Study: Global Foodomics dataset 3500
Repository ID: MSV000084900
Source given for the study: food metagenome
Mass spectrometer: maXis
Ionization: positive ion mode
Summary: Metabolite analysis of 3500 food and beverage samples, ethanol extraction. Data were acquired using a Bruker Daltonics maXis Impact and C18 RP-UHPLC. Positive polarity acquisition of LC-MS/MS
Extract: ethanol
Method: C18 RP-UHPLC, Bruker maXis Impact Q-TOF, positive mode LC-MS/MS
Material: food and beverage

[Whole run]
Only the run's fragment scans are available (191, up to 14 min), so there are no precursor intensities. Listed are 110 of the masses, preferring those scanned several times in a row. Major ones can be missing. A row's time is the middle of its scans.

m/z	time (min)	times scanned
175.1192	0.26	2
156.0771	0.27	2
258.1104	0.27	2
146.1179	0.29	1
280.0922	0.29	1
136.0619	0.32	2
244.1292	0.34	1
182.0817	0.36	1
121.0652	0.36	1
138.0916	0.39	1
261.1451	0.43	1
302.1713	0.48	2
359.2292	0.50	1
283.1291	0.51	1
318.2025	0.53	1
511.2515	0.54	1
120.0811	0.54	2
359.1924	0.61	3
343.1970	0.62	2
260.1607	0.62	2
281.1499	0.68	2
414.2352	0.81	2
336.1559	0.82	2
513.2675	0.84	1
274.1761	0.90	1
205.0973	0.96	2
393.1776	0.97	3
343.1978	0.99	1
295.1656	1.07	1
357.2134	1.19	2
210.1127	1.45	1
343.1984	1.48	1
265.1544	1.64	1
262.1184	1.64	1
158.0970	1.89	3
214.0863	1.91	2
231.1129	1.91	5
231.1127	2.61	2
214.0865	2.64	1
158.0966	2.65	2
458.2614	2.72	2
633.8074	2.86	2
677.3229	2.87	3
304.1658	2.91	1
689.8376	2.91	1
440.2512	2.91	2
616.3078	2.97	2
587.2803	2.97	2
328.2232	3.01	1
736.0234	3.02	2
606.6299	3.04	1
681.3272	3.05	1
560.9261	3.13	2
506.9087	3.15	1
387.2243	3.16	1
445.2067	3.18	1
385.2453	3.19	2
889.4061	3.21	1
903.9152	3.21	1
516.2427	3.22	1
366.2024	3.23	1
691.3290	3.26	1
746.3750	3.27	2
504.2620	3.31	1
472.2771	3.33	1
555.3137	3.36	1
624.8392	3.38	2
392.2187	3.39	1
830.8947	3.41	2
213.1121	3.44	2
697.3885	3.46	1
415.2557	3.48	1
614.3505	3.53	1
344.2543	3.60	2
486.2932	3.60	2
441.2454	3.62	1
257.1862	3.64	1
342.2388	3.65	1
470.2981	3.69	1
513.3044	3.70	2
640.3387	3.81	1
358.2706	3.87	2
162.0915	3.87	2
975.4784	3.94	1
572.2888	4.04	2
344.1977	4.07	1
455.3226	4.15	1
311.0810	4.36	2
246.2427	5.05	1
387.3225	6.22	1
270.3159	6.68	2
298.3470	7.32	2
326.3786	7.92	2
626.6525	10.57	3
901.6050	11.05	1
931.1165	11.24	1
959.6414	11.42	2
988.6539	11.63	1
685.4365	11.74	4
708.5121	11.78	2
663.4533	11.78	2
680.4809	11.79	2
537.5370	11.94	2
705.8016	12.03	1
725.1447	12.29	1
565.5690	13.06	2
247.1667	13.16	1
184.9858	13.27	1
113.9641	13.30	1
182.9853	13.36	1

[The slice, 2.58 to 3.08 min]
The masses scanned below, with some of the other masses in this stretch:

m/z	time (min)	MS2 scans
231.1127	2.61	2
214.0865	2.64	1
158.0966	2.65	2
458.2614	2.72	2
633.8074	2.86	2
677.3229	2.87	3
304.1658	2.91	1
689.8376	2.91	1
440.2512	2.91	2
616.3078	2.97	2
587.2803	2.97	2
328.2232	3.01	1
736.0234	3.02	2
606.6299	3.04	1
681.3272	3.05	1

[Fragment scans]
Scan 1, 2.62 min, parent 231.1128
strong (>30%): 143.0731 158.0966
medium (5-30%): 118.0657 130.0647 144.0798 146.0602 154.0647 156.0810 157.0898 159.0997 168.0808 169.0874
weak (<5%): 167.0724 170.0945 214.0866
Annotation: [M+H]+, C13H14N2O2, CC1NC(C(=O)O)Cc2c1[nH]c1ccccc21, Tetrahydroharman-3-carboxylic acid [level 2]. Compound class: Alkaloids and derivatives / Harmala alkaloids.
Assigned peaks:
  m/z 118.0657 C8H8N+
  m/z 130.0647 C9H8N+ indolylmethyl (quinolinium)
  m/z 143.0731 C10H9N+•
  m/z 146.0602 C9H8NO+ loss of C4H7NO
  m/z 154.0647 C11H8N+ loss of C2H7NO2
  m/z 156.0810 C11H10N+ loss of C2H5NO2
  m/z 157.0898 C11H11N+•
  m/z 158.0966 C11H12N+ loss of C2H3NO2
  m/z 168.0808 C12H10N+ loss of CH5NO2
  m/z 214.0866 C13H12NO2+ loss of NH3

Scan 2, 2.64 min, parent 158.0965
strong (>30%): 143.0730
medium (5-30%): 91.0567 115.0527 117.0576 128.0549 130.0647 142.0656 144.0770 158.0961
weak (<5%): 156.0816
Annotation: The ion is C11H12N+. May be an in-source fragment. Confidence 1.00.
Assigned peaks:
  m/z 117.0576 C8H7N+•
  m/z 130.0647 C9H8N+ loss of C2H4
  m/z 142.0656 C10H8N+ loss of CH4
  m/z 143.0730 C10H9N+•
  m/z 158.0961 precursor

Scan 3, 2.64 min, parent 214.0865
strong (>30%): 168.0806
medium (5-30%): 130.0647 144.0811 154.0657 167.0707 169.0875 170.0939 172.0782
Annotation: Appears at about the same time as scan 1, and together they fit one molecule, C13H14N2O2, as [M+H]+ there and [M+H-NH3]+ here. That would make the ion C13H12NO2+.
Assigned peaks:
  m/z 130.0647 C9H8N+ loss of C4H4O2
  m/z 144.0811 C10H10N+ loss of C3H2O2
  m/z 154.0657 C11H8N+ loss of C2H4O2
  m/z 168.0806 C12H10N+ loss of CH2O2

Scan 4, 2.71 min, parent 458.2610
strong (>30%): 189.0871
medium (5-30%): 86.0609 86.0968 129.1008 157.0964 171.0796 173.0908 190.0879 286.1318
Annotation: Likely formula C20H35N5O7 ([M+H]+, ion C20H36N5O7+). Confidence 0.90. Likely class: Carboxylic acids and derivatives. This scan alone may not settle the call.
Assigned peaks:
  m/z 86.0609 C4H8NO+
  m/z 86.0968 C5H12N+
  m/z 189.0871 C7H13N2O4+

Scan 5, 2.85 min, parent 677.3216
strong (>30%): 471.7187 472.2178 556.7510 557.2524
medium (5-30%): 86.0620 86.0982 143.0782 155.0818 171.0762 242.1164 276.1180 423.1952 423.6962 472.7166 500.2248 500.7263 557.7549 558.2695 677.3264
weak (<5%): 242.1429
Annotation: Best ion formula, uncertain: C30H45N8O10+. This scan alone may not settle the call. Much of the strong signal is not assigned to this ion.

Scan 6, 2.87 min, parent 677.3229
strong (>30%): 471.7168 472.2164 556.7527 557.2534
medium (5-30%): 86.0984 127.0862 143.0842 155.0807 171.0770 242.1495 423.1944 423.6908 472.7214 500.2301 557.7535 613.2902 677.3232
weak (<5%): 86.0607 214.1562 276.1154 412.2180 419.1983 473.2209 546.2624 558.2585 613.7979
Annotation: The ion is C30H45N8O10+. This scan alone may not settle the call. Much of the strong signal is not assigned to this ion.

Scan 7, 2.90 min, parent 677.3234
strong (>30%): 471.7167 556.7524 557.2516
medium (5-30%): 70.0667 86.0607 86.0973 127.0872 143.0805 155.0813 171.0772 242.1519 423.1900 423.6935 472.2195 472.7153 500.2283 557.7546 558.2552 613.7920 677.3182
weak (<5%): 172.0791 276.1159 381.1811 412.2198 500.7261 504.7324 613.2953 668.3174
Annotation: Best ion formula, uncertain: C30H45N8O10+. This scan alone may not settle the call. Much of the strong signal is not assigned to this ion.

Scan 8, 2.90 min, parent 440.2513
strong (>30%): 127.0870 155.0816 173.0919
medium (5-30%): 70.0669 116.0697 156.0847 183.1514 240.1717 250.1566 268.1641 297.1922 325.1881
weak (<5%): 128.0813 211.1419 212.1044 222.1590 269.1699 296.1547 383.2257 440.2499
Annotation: [M+H]+ of C20H33N5O6; a weak lead is CC(C)CC(NC(=O)C1CCCN1C(=O)CN)C(=O)NCC(=O)N1CCCC1C(=O)O or something close to it. Confidence 0.55. Likely class: Polypeptides.
Assigned peaks:
  m/z 127.0870 C6H11N2O+
  m/z 155.0816 C7H11N2O2+
  m/z 173.0919 C7H13N2O3+
  m/z 240.1717 C12H22N3O2+
  m/z 297.1922 C14H25N4O3+
  m/z 325.1881 C15H25N4O4+
  m/z 440.2499 precursor

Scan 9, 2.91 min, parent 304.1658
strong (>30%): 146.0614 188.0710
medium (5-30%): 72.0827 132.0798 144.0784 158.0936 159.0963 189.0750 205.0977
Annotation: [M+H]+ of C16H21N3O3; a weak lead is Val-trp, CC(C)C(N)C(=O)NC(Cc1c[nH]c2ccccc12)C(=O)O or something close to it. Confidence 0.62. Likely class: Carboxylic acids and derivatives.
Assigned peaks:
  m/z 158.0936 C6H12N3O2+
  m/z 188.0710 C11H10NO2+
  m/z 205.0977 C11H13N2O2+ loss of C5H9NO

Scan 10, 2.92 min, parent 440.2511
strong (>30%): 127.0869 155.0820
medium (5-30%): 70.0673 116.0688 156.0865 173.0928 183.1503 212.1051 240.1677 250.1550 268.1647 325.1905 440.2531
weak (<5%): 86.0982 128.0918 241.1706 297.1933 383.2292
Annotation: [M+H]+ of C20H33N5O6; a weak lead is CC(C)CC(NC(=O)C1CCCN1C(=O)CN)C(=O)NCC(=O)N1CCCC1C(=O)O or something close to it. Confidence 0.55. Likely class: Polypeptides.
Assigned peaks:
  m/z 127.0869 C6H11N2O+
  m/z 155.0820 C7H11N2O2+
  m/z 173.0928 C7H13N2O3+
  m/z 183.1503 C10H19N2O+
  m/z 240.1677 C7H22N5O4+
  m/z 241.1706 C16H21N2+
  m/z 250.1550 C13H20N3O2+
  m/z 268.1647 C13H22N3O3+
  m/z 297.1933 C14H25N4O3+
  m/z 383.2292 C18H31N4O5+ loss of C2H3NO
  m/z 440.2531 precursor

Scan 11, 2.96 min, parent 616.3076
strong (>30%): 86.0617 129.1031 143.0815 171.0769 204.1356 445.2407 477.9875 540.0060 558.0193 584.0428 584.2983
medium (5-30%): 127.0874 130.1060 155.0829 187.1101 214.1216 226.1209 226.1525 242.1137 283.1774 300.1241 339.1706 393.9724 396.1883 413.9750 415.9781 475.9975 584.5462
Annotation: By mass alone: 143.0815 C6H11N2O2+, 129.1031 C6H13N2O+, 127.0874 C6H11N2O+. Formula: undetermined. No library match.

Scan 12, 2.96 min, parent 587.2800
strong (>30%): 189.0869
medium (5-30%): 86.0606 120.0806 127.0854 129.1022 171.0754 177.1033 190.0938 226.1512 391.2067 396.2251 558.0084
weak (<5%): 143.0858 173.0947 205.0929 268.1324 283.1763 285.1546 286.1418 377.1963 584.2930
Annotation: By mass alone: 120.0806 C8H10N+, 86.0606 C4H8NO+. Formula: undetermined. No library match.

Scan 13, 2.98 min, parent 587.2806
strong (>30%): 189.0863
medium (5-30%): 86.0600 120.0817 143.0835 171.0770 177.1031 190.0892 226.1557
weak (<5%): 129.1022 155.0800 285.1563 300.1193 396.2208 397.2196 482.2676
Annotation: By mass alone: 120.0817 C8H10N+, 86.0600 C4H8NO+. Formula: undetermined. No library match.

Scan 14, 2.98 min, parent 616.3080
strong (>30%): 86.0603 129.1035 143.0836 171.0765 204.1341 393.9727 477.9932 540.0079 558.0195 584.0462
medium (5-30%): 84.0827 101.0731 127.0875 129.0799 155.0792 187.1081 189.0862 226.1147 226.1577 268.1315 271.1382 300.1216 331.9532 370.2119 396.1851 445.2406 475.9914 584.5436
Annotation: Best ion formula, uncertain: C29H42N7O8+. This scan alone may not settle the call.

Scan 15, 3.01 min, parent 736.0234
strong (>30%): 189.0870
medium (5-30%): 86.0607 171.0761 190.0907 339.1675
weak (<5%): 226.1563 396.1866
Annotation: By mass alone: 171.0761 C7H11N2O3+, 86.0607 C4H8NO+. Formula: undetermined. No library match.

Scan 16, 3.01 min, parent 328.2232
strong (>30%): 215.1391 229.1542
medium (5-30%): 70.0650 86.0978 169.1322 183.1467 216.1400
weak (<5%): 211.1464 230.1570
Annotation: Likely formula C16H29N3O4 ([M+H]+, ion C16H30N3O4+). Confidence 1.00.
Possible structures for C16H29N3O4 [M+H]+ (probability):
  29% Ile-Pro-Val, CCC(C)C(N)C(=O)N1CCCC1C(=O)NC(C(=O)O)C(C)C
  10% Leu-Pro-Val, CC(C)CC(N)C(=O)N1CCCC1C(=O)NC(C(=O)O)C(C)C
  3% CCC(C)C(NC(=O)C1CCCN1C(=O)C(N)C(C)C)C(=O)O
  58% none of these
Assigned peaks:
  m/z 70.0650 C4H8N+
  m/z 215.1391 C10H19N2O3+
  m/z 229.1542 C11H21N2O3+ loss of C5H9NO

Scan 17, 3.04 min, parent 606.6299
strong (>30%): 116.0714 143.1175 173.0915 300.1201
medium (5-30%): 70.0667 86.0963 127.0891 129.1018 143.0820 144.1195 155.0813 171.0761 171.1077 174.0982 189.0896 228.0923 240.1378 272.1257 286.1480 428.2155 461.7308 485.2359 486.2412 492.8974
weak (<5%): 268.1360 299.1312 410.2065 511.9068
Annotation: By mass alone: 171.0761 C7H11N2O3+, 116.0714 C5H10NO2+, 86.0963 C5H12N+. Formula: undetermined. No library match.

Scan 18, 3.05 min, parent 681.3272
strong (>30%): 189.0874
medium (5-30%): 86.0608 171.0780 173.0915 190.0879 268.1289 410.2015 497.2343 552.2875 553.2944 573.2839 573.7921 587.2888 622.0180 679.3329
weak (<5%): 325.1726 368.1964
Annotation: Neutral losses: C5H7NO3 to 552.2875. By mass alone: 86.0608 C4H8NO+. Formula: undetermined. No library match.

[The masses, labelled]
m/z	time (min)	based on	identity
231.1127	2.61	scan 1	putatively Tetrahydroharman-3-carboxylic acid, C13H14N2O2 [M+H]+
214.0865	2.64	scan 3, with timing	probably [M+H-NH3]+ of the molecule that gives 231.1127 (putatively Tetrahydroharman-3-carboxylic acid)
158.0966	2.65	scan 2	C11H12N+
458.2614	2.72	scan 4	probably C20H35N5O7 [M+H]+
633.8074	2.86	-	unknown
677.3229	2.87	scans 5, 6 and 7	tentatively C30H45N8O10+ (the spectrum may be mixed)
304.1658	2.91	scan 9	tentatively Val-trp or an isomer, C16H21N3O3 [M+H]+
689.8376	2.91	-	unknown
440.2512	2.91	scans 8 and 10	tentatively CC(C)CC(NC(=O)C1CCCN1C(=O)CN)C(=O)NCC(=O)N1CCCC1C(=O)O or an isomer, C20H33N5O6 [M+H]+
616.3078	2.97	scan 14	tentatively C29H42N7O8+
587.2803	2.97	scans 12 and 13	unknown
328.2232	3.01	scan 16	probably C16H29N3O4 [M+H]+
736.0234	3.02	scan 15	unknown
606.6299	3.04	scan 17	unknown
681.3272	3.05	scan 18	unknown

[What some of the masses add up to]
- At 2.61 min, 2 masses probably come from one molecule, putatively Tetrahydroharman-3-carboxylic acid (C13H14N2O2): 231.1127 [M+H]+ and 214.0865 [M+H-NH3]+.